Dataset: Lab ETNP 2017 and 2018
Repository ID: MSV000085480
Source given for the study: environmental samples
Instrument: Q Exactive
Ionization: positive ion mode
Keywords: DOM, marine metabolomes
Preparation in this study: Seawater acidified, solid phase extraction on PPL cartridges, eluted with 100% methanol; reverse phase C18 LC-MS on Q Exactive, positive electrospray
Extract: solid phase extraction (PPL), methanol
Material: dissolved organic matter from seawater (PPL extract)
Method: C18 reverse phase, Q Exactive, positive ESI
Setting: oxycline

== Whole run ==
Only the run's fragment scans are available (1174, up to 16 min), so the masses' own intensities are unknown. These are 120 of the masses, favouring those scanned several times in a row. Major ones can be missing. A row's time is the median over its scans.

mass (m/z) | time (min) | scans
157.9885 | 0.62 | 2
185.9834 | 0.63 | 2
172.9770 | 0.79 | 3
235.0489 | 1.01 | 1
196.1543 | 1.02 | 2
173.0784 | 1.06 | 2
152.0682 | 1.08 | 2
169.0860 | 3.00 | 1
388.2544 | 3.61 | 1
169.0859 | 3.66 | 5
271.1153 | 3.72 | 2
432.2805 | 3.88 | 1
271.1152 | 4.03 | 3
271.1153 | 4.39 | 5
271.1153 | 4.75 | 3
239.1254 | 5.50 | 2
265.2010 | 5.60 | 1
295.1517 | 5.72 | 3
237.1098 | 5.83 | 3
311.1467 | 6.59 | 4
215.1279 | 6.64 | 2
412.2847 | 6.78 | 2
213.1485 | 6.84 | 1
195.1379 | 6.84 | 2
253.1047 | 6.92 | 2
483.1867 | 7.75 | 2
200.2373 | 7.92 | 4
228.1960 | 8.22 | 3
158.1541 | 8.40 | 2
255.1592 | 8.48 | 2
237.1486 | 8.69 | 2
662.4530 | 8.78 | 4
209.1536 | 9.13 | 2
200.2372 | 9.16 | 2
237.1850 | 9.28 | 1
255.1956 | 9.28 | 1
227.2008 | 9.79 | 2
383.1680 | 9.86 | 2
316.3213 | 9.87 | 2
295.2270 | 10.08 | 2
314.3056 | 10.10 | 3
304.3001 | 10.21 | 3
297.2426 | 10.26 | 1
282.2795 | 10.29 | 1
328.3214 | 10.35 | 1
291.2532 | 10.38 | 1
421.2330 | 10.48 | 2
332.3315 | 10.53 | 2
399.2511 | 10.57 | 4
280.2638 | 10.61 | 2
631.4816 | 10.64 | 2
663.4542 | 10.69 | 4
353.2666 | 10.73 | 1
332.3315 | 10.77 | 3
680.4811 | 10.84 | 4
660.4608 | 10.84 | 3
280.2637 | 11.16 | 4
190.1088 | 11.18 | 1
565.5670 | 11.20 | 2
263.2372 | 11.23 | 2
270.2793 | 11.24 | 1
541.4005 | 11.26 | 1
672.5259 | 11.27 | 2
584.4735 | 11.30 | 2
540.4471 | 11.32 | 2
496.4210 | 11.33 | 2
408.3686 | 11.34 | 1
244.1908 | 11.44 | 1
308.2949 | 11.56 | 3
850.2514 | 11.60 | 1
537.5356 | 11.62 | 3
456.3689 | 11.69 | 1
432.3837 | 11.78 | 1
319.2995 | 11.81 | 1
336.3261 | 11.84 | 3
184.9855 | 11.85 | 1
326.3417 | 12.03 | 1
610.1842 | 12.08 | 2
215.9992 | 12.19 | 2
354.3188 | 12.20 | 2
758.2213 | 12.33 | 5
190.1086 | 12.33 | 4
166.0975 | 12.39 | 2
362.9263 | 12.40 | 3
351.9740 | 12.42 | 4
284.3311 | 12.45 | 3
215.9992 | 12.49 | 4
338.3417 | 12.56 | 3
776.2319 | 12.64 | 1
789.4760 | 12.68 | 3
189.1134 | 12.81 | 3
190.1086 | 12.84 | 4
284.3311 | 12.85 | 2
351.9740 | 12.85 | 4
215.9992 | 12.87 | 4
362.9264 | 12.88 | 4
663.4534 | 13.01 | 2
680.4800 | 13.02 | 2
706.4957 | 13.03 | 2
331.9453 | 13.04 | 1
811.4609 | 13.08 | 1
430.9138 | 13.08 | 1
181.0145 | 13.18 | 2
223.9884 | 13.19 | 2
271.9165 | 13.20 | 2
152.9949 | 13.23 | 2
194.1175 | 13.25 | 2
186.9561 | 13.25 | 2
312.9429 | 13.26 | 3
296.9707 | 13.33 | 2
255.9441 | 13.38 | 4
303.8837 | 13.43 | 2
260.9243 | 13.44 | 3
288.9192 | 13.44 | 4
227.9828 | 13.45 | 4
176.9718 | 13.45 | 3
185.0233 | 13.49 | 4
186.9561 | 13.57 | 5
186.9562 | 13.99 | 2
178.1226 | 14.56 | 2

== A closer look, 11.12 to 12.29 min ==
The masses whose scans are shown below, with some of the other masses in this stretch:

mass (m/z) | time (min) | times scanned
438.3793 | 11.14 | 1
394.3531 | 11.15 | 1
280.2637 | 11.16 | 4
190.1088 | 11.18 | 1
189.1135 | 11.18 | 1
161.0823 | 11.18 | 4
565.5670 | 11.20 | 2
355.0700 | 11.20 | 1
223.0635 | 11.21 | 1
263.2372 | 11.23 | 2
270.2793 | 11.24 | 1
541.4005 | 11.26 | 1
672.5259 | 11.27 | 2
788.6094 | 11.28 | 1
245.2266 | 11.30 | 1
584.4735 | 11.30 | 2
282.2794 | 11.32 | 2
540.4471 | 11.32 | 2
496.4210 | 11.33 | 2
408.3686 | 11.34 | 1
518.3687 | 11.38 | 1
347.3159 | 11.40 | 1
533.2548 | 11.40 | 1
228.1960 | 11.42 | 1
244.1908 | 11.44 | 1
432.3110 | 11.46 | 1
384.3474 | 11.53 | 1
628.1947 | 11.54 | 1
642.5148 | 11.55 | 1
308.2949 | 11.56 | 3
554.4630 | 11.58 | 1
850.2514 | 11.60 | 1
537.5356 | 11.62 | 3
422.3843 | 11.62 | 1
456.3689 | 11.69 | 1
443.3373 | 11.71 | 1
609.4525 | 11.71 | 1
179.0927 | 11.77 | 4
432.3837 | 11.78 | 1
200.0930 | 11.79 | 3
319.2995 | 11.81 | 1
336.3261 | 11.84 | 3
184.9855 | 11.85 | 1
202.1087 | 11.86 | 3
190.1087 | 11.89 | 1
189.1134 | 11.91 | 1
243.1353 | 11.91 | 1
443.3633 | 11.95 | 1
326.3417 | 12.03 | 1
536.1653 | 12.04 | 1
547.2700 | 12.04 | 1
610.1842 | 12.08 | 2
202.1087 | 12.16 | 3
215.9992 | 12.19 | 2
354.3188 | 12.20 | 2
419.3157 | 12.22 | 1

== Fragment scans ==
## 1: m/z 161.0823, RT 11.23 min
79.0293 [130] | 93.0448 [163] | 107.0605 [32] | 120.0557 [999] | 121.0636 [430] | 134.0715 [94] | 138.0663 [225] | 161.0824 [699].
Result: Composition C8H9N4+; not identified further. (p = 1.00).
Fragment ions:
  79.0293 = C4H3N2+ (C4H6N2 lost)
  93.0448 = C5H5N2+ (C3H4N2 lost)
  120.0557 = C6H6N3+ (C2H3N lost)
  121.0636 = C6H7N3+•
  134.0715 = C7H8N3+ (HCN lost)
  161.0824 = C8H9N4+ (precursor)

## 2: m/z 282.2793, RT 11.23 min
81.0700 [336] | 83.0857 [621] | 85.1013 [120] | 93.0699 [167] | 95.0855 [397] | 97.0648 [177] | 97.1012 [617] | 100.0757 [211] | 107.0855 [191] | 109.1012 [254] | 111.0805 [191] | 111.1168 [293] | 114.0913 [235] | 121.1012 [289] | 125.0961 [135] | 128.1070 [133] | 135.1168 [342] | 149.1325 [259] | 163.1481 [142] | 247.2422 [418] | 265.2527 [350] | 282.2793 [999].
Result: Composition C18H36NO+; not identified further. (p = 1.00). Class: Fatty Acyls. Possibly formed in the source.
Fragment ions:
  81.0700 = C6H9+
  83.0857 = C6H11+
  85.1013 = C6H13+
  93.0699 = C7H9+
  95.0855 = C7H11+
  97.0648 = C6H9O+
  97.1012 = C7H13+
  100.0757 = C5H10NO+
  107.0855 = C8H11+
  109.1012 = C8H13+
  111.0805 = C7H11O+
  111.1168 = C8H15+
  114.0913 = C6H12NO+
  121.1012 = C9H13+
  125.0961 = C8H13O+
  128.1070 = C7H14NO+
  135.1168 = C10H15+
  149.1325 = C11H17+
  247.2422 = C18H31+ (H2O + NH3 lost)
  265.2527 = C18H33O+ (NH3 lost)
  282.2793 = C18H36NO+ (precursor)

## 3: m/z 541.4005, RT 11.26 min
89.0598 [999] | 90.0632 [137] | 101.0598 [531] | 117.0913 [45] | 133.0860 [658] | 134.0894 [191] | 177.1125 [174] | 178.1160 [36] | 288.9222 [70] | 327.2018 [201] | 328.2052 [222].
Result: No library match. Formula: undetermined. By mass alone: 133.0860 C6H13O3+, 101.0598 C5H9O2+, 89.0598 C4H9O2+.

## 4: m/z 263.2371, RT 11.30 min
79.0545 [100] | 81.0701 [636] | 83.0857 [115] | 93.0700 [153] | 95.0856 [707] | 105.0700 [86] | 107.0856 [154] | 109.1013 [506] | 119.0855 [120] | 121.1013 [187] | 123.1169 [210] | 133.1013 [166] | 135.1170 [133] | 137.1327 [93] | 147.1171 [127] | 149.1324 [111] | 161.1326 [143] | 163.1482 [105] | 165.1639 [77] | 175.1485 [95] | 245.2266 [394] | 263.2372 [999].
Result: Composition C18H31O+; not identified further. (p = 1.00). Class: Fatty Acyls.
Fragment ions:
  79.0545 = C6H7+
  81.0701 = C6H9+
  83.0857 = C6H11+
  93.0700 = C7H9+
  95.0856 = C7H11+
  105.0700 = C8H9+
  107.0856 = C8H11+
  109.1013 = C8H13+
  119.0855 = C9H11+
  121.1013 = C9H13+
  123.1169 = C9H15+
  133.1013 = C10H13+
  135.1170 = C10H15+
  137.1327 = C10H17+
  147.1171 = C11H15+
  149.1324 = C11H17+
  161.1326 = C12H17+
  163.1482 = C12H19+
  165.1639 = C12H21+ (C6H10O lost)
  175.1485 = C13H19+ (C5H12O lost)
  245.2266 = C18H29+ (H2O lost)
  263.2372 = C18H31O+ (precursor)

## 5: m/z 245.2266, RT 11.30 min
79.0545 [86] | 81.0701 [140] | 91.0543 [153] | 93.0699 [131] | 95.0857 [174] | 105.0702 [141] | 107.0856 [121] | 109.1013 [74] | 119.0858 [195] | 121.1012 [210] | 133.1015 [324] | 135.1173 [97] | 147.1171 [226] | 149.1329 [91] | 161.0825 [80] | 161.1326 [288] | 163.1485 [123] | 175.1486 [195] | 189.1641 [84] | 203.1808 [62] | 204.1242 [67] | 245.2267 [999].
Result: Composition C18H29+; not identified further. (p = 1.00).
Fragment ions:
  79.0545 = C6H7+
  81.0701 = C6H9+
  91.0543 = C7H7+
  93.0699 = C7H9+
  95.0857 = C7H11+
  105.0702 = C8H9+
  107.0856 = C8H11+
  109.1013 = C8H13+
  119.0858 = C9H11+
  121.1012 = C9H13+
  133.1015 = C10H13+
  135.1173 = C10H15+
  147.1171 = C11H15+ (C7H14 lost)
  149.1329 = C11H17+ (C7H12 lost)
  161.1326 = C12H17+ (C6H12 lost)
  163.1485 = C12H19+ (C6H10 lost)
  175.1486 = C13H19+ (C5H10 lost)
  189.1641 = C14H21+ (C4H8 lost)
  245.2267 = C18H29+ (precursor)

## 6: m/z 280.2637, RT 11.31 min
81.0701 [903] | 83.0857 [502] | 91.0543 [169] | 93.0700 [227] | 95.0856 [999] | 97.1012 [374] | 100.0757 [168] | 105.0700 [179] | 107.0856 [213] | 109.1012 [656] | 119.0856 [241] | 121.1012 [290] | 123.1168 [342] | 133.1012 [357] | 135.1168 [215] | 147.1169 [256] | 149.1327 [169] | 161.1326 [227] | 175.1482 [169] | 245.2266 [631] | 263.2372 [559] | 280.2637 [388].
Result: Composition C18H34NO+; not identified further. (p = 0.99). Class: Fatty Acyls.
Fragment ions:
  81.0701 = C6H9+
  83.0857 = C6H11+
  91.0543 = C7H7+
  93.0700 = C7H9+
  95.0856 = C7H11+
  97.1012 = C7H13+
  100.0757 = C5H10NO+
  105.0700 = C8H9+
  107.0856 = C8H11+
  109.1012 = C8H13+
  119.0856 = C9H11+
  121.1012 = C9H13+
  123.1168 = C9H15+
  133.1012 = C10H13+
  135.1168 = C10H15+
  147.1169 = C11H15+
  149.1327 = C11H17+
  245.2266 = C18H29+ (H2O + NH3 lost)
  263.2372 = C18H31O+ (NH3 lost)
  280.2637 = C18H34NO+ (precursor)

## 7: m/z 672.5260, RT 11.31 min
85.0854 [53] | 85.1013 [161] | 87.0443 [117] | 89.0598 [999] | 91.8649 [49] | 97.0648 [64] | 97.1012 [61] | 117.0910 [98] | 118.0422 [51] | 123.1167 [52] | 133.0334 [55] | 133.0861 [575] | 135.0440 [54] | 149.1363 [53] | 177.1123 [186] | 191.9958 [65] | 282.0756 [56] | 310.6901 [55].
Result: C34H74NO11+; most likely C34H70O11 as [M+NH4]+. No structure assigned. (p = 0.93). Class: Organooxygen compounds.
Fragment ions:
  85.1013 = C6H13+
  87.0443 = C4H7O2+
  89.0598 = C4H9O2+
  97.0648 = C6H9O+
  97.1012 = C7H13+
  117.0910 = C6H13O2+
  123.1167 = C9H15+
  133.0861 = C6H13O3+
  135.0440 = C8H7O2+
  177.1123 = C8H17O4+
Candidates for C34H70O11 [M+NH4]+, with the chance of each:
  0.50 CCCCCCCCCCCCCCOCCOCCOCCOCCOCCOCCOCCOCCOCCOCCO
  0.50 something else

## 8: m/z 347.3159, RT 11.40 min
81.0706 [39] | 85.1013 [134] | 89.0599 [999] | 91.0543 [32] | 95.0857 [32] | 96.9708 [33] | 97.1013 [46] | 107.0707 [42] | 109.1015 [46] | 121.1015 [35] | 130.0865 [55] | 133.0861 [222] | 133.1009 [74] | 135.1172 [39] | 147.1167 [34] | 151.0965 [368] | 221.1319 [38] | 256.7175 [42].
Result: Composition C20H43O4+; not identified further. (p = 1.00). Class: Organooxygen compounds.
Fragment ions:
  85.1013 = C6H13+
  97.1013 = C7H13+
  107.0707 = C4H11O3+
  109.1015 = C8H13+
  133.1009 = C10H13+
  151.0965 = C6H15O4+

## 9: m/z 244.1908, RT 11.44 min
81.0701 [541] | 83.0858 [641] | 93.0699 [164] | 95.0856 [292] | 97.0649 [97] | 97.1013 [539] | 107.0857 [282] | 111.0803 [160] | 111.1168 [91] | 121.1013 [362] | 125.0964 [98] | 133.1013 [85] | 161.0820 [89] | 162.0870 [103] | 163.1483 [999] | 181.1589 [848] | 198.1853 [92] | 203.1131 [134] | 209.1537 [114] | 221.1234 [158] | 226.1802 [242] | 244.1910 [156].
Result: Composition C13H26NO3+; not identified further. (p = 1.00).
Fragment ions:
  81.0701 = C6H9+
  83.0858 = C6H11+
  93.0699 = C7H9+
  95.0856 = C7H11+
  97.0649 = C6H9O+
  97.1013 = C7H13+
  107.0857 = C8H11+
  111.0803 = C7H11O+
  111.1168 = C8H15+
  121.1013 = C9H13+
  125.0964 = C8H13O+
  133.1013 = C10H13+
  163.1483 = C12H19+
  181.1589 = C12H21O+ (CH5NO2 lost)
  198.1853 = C12H24NO+ (CH2O2 lost)
  209.1537 = C13H21O2+ (H2O + NH3 lost)
  226.1802 = C13H24NO2+ (H2O lost)
  244.1910 = C13H26NO3+ (precursor)

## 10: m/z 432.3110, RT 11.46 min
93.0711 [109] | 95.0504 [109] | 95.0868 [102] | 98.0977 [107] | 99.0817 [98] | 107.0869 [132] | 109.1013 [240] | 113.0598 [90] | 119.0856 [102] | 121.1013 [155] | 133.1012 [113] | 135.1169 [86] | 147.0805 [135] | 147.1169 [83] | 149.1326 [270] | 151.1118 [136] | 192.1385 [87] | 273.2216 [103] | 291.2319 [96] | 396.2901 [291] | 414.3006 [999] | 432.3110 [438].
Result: Composition C26H42NO4+; not identified further. (p = 1.00).
Fragment ions:
  109.1013 = C8H13+
  113.0598 = C6H9O2+
  119.0856 = C9H11+
  121.1013 = C9H13+
  133.1012 = C10H13+
  135.1169 = C10H15+
  147.0805 = C10H11O+
  147.1169 = C11H15+
  149.1326 = C11H17+
  151.1118 = C10H15O+
  192.1385 = C12H18NO+
  273.2216 = C19H29O+
  291.2319 = C19H31O2+
  396.2901 = C26H38NO2+ (2 H2O lost)
  414.3006 = C26H40NO3+ (H2O lost)
  432.3110 = C26H42NO4+ (precursor)

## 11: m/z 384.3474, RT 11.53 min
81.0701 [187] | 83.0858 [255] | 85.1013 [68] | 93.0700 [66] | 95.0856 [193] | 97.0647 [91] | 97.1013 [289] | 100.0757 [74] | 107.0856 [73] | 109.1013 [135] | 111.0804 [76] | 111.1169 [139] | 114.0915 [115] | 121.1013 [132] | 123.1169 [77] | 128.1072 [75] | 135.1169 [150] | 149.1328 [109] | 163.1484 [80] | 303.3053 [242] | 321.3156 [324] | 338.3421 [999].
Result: C23H46NO3+; most likely C23H45NO3 as [M+H]+. No structure assigned. (p = 0.98).
Fragment ions:
  81.0701 = C6H9+
  83.0858 = C6H11+
  85.1013 = C6H13+
  93.0700 = C7H9+
  95.0856 = C7H11+
  97.0647 = C6H9O+
  97.1013 = C7H13+
  100.0757 = C5H10NO+
  107.0856 = C8H11+
  109.1013 = C8H13+
  111.0804 = C7H11O+
  111.1169 = C8H15+
  114.0915 = C6H12NO+
  121.1013 = C9H13+
  123.1169 = C9H15+
  128.1072 = C7H14NO+
  135.1169 = C10H15+
  149.1328 = C11H17+
  163.1484 = C12H19+
  303.3053 = C22H39+
  321.3156 = C22H41O+ (CH5NO2 lost)
  338.3421 = C22H44NO+ (CH2O2 lost)
Candidates for C23H45NO3 [M+H]+, with the chance of each:
  0.14 23-amino-23-oxotricosanoic acid, NC(=O)CCCCCCCCCCCCCCCCCCCCCC(=O)O
  0.86 something else

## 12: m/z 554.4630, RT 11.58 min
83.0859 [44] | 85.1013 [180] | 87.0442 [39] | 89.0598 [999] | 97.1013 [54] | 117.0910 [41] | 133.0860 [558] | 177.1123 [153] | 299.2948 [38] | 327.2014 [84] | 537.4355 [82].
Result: Level 3: related to the [M+NH4]+ ion of Polidocanol, CCCCCCCCCCCCOCCOCCOCCOCCOCCOCCOCCOCCOCCO, with -CH2O2 (-46.0055 Da). Likely C29H60O8, observed as [M+NH4]+. The link is tentative.
Fragment ions:
  83.0859 = C6H11+
  85.1013 = C6H13+
  87.0442 = C4H7O2+
  97.1013 = C7H13+
  117.0910 = C6H13O2+
  327.2014 = C14H31O8+
  537.4355 = C29H61O8+ (NH3 lost)

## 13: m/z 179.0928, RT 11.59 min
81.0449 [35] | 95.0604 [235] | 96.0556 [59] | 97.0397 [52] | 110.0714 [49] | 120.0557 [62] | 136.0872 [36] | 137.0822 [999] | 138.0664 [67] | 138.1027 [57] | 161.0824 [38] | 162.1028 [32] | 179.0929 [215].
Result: Composition C8H11N4O+; not identified further. (p = 0.96).
Fragment ions:
  95.0604 = C5H7N2+ (C3H4N2O lost)
  96.0556 = C4H6N3+ (C4H5NO lost)
  97.0397 = C4H5N2O+ (C4H6N2 lost)
  110.0714 = C5H8N3+ (C3H3NO lost)
  120.0557 = C6H6N3+ (C2H5NO lost)
  137.0822 = C6H9N4+ (C2H2O lost)
  138.0664 = C6H8N3O+ (C2H3N lost)
  179.0929 = C8H11N4O+ (precursor)

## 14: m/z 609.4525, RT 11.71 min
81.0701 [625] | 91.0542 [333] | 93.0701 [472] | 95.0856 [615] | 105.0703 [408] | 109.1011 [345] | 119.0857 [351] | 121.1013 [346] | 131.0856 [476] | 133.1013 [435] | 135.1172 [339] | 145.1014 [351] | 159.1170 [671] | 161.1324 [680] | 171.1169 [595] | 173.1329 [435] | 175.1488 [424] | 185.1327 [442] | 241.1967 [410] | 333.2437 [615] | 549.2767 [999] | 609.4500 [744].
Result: Composition C39H61O5+; not identified further. (p = 0.97).
Fragment ions:
  81.0701 = C6H9+
  91.0542 = C7H7+
  93.0701 = C7H9+
  95.0856 = C7H11+
  105.0703 = C8H9+
  109.1011 = C8H13+
  119.0857 = C9H11+
  121.1013 = C9H13+
  131.0856 = C10H11+
  133.1013 = C10H13+
  135.1172 = C10H15+
  145.1014 = C11H13+
  159.1170 = C12H15+
  161.1324 = C12H17+
  171.1169 = C13H15+
  173.1329 = C13H17+
  175.1488 = C13H19+
  185.1327 = C14H17+
  333.2437 = C21H33O3+
  609.4500 = C39H61O5+ (precursor)

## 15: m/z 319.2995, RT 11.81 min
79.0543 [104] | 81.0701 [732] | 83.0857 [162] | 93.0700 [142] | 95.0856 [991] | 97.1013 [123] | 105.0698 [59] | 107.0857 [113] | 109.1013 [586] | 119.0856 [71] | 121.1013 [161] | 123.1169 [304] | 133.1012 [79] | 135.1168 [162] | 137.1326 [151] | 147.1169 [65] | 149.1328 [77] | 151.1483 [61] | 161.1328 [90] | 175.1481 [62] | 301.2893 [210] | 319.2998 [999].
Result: Composition C22H39O+; not identified further. (p = 1.00). Class: Fatty Acyls.
Fragment ions:
  79.0543 = C6H7+
  81.0701 = C6H9+
  83.0857 = C6H11+
  93.0700 = C7H9+
  95.0856 = C7H11+
  97.1013 = C7H13+
  105.0698 = C8H9+
  107.0857 = C8H11+
  109.1013 = C8H13+
  119.0856 = C9H11+
  121.1013 = C9H13+
  123.1169 = C9H15+
  133.1012 = C10H13+
  135.1168 = C10H15+
  137.1326 = C10H17+
  147.1169 = C11H15+
  149.1328 = C11H17+
  151.1483 = C11H19+
  161.1328 = C12H17+
  175.1481 = C13H19+
  301.2893 = C22H37+ (H2O lost)
  319.2998 = C22H39O+ (precursor)

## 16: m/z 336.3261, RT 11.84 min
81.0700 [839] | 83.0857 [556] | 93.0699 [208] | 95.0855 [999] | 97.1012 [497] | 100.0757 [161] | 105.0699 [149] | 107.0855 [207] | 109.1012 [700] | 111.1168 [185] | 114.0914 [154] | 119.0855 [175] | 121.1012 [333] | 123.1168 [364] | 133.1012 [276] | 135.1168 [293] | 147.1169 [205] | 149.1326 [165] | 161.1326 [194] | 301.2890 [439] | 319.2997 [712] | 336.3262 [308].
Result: C22H42NO+; most likely C22H41NO as [M+H]+. No structure assigned. (p = 0.95).
Fragment ions:
  81.0700 = C6H9+
  83.0857 = C6H11+
  93.0699 = C7H9+
  95.0855 = C7H11+
  97.1012 = C7H13+
  100.0757 = C5H10NO+
  105.0699 = C8H9+
  107.0855 = C8H11+
  109.1012 = C8H13+
  111.1168 = C8H15+
  114.0914 = C6H12NO+
  119.0855 = C9H11+
  121.1012 = C9H13+
  123.1168 = C9H15+
  133.1012 = C10H13+
  135.1168 = C10H15+
  147.1169 = C11H15+
  149.1326 = C11H17+
  161.1326 = C12H17+
  301.2890 = C22H37+ (H2O + NH3 lost)
  319.2997 = C22H39O+ (NH3 lost)
  336.3262 = C22H42NO+ (precursor)

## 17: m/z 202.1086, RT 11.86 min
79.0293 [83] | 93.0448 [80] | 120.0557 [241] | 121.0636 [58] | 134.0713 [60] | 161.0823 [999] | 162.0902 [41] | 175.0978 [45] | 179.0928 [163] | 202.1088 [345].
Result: Composition C10H12N5+; not identified further. (p = 0.99).
Fragment ions:
  79.0293 = C4H3N2+
  93.0448 = C5H5N2+
  120.0557 = C6H6N3+ (C4H6N2 lost)
  134.0713 = C7H8N3+ (C3H4N2 lost)
  161.0823 = C8H9N4+ (C2H3N lost)
  175.0978 = C9H11N4+ (HCN lost)
  202.1088 = C10H12N5+ (precursor)

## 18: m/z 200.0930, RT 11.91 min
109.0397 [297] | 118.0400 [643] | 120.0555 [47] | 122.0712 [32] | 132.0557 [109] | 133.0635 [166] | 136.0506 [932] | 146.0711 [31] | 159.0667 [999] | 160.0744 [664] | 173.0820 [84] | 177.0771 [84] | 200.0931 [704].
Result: Composition C10H10N5+; not identified further. (p = 0.93).
Fragment ions:
  118.0400 = C6H4N3+ (C4H6N2 lost)
  120.0555 = C6H6N3+ (C4H4N2 lost)
  132.0557 = C7H6N3+ (C3H4N2 lost)
  133.0635 = C7H7N3+•
  159.0667 = C8H7N4+ (C2H3N lost)
  160.0744 = C8H8N4+•
  173.0820 = C9H9N4+ (HCN lost)
  200.0931 = C10H10N5+ (precursor)

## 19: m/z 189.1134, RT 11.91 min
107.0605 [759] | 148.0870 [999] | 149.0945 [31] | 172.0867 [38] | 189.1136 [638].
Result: Composition C10H13N4+; not identified further. (p = 0.99).
Fragment ions:
  107.0605 = C6H7N2+ (C4H6N2 lost)
  148.0870 = C8H10N3+ (C2H3N lost)
  189.1136 = C10H13N4+ (precursor)

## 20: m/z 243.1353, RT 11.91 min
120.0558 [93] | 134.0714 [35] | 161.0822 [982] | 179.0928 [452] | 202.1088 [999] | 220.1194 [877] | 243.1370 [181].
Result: Composition C12H15N6+; not identified further. Another ion of the same compound would help confirm this. (p = 0.98).
Fragment ions:
  120.0558 = C6H6N3+
  161.0822 = C8H9N4+ (C4H6N2 lost)
  202.1088 = C10H12N5+ (C2H3N lost)
  243.1370 = C12H15N6+ (precursor)

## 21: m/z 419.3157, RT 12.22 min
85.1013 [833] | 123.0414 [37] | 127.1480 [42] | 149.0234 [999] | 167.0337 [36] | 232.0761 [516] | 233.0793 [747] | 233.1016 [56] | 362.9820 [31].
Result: [M+H]+ of C26H42O4; a weak lead is Diisononyl phthalate, CC(C)CCCCCCOC(=O)c1ccccc1C(=O)OCCCCCCC(C)C or something close to it. (p = 0.60). Class: Benzene and substituted derivatives.
Fragment ions:
  85.1013 = C6H13+
  127.1480 = C9H19+
  149.0234 = C8H5O3+
Candidates for C26H42O4 [M+H]+, with the chance of each:
  0.29 Diisononyl phthalate, CC(C)CCCCCCOC(=O)c1ccccc1C(=O)OCCCCCCC(C)C
  0.10 Octyl decyl phthalate, CCCCCCCCCCOC(=O)c1ccccc1C(=O)OCCCCCCCC
  0.05 Dinonyl phthalate, CCCCCCCCCOC(=O)c1ccccc1C(=O)OCCCCCCCCC
  0.04 1-O-dodecyl 2-O-(2-ethylbutyl) benzene-1,2-dicarboxylate, CCCCCCCCCCCCOC(=O)c1ccccc1C(=O)OCC(CC)CC
  0.03 bis(2-ethylheptyl) benzene-1,2-dicarboxylate, CCCCCC(CC)COC(=O)c1ccccc1C(=O)OCC(CC)CCCCC
  0.49 something else

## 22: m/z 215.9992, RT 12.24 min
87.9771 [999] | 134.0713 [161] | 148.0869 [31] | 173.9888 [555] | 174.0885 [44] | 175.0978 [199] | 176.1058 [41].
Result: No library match. Formula: undetermined. Mass differences fit C2H2O to 173.9888.

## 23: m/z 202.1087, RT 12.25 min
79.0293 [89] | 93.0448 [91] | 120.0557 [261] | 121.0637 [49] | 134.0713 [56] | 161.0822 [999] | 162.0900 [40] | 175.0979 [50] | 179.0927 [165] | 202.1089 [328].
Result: Composition C10H12N5+; not identified further. (p = 0.99).
Fragment ions:
  79.0293 = C4H3N2+
  93.0448 = C5H5N2+
  120.0557 = C6H6N3+ (C4H6N2 lost)
  134.0713 = C7H8N3+ (C3H4N2 lost)
  161.0822 = C8H9N4+ (C2H3N lost)
  175.0979 = C9H11N4+ (HCN lost)
  202.1089 = C10H12N5+ (precursor)

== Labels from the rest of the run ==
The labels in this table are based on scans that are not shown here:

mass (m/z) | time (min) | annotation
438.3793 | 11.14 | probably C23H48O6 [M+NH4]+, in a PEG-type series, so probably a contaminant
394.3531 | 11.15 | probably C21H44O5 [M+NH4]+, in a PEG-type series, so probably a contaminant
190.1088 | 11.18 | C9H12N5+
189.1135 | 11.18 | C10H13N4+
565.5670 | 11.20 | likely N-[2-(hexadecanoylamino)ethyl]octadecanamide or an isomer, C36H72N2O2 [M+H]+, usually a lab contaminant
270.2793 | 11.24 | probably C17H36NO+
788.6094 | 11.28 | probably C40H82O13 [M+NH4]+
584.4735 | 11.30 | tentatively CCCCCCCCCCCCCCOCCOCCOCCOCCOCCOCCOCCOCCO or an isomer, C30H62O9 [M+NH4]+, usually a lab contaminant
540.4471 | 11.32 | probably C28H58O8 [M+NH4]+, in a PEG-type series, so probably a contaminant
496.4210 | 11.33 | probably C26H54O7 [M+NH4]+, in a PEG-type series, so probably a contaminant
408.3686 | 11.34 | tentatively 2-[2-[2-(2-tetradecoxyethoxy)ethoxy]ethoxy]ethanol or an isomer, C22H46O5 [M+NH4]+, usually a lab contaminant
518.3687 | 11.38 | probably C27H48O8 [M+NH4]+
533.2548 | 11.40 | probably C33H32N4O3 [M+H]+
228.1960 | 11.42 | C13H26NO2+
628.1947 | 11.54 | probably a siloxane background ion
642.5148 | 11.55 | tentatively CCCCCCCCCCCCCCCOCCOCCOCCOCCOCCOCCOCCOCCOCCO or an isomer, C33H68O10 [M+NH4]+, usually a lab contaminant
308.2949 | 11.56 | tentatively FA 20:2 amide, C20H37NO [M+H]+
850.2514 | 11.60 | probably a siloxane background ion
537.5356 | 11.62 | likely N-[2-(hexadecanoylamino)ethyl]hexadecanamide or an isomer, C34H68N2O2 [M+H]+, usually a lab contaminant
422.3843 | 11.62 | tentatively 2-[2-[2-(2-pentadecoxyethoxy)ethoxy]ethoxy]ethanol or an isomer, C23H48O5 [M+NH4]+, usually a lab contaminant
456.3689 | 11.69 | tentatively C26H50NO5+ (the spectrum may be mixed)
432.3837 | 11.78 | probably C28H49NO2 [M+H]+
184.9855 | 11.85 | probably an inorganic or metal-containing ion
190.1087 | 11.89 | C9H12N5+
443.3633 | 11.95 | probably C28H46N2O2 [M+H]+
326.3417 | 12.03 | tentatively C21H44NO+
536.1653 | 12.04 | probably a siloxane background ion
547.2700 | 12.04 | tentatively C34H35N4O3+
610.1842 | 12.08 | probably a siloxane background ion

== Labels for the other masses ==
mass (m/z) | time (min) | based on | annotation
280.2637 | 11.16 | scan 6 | C18H34NO+
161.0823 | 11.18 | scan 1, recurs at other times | C8H9N4+ (perhaps background, or a peak's tail)
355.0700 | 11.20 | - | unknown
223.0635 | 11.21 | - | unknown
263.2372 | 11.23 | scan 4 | C18H31O+
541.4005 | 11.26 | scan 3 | unknown
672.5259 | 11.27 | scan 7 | probably C34H70O11 [M+NH4]+, in a PEG-type series, so probably a contaminant
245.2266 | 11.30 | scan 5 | C18H29+
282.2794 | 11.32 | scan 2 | C18H36NO+
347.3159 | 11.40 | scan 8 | C20H43O4+
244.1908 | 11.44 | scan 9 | C13H26NO3+
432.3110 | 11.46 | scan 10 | C26H42NO4+
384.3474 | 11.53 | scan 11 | probably C23H45NO3 [M+H]+
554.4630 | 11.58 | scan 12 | probably C29H60O8 [M+NH4]+, in a PEG-type series, so probably a contaminant
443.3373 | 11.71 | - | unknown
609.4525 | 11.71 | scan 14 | C39H61O5+
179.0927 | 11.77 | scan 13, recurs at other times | C8H11N4O+ (perhaps background, or a peak's tail)
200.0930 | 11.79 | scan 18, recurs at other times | C10H10N5+ (perhaps background, or a peak's tail)
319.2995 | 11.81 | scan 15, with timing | probably [M+H-NH3]+ of the molecule that gives 336.3261 (C22H41NO)
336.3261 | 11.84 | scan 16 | probably C22H41NO [M+H]+
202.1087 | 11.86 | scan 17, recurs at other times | C10H12N5+ (perhaps background, or a peak's tail)
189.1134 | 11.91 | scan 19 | C10H13N4+
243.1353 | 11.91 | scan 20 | probably C12H15N6+
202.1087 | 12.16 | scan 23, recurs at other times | C10H12N5+ (perhaps background, or a peak's tail)
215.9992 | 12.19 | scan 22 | unknown
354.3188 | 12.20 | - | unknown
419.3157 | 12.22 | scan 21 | tentatively Diisononyl phthalate or an isomer, C26H42O4 [M+H]+, usually a lab contaminant

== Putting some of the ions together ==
- At 11.84 min, 2 masses probably come from one molecule, C22H41NO: 336.3261 [M+H]+ and 319.2995 [M+H-NH3]+.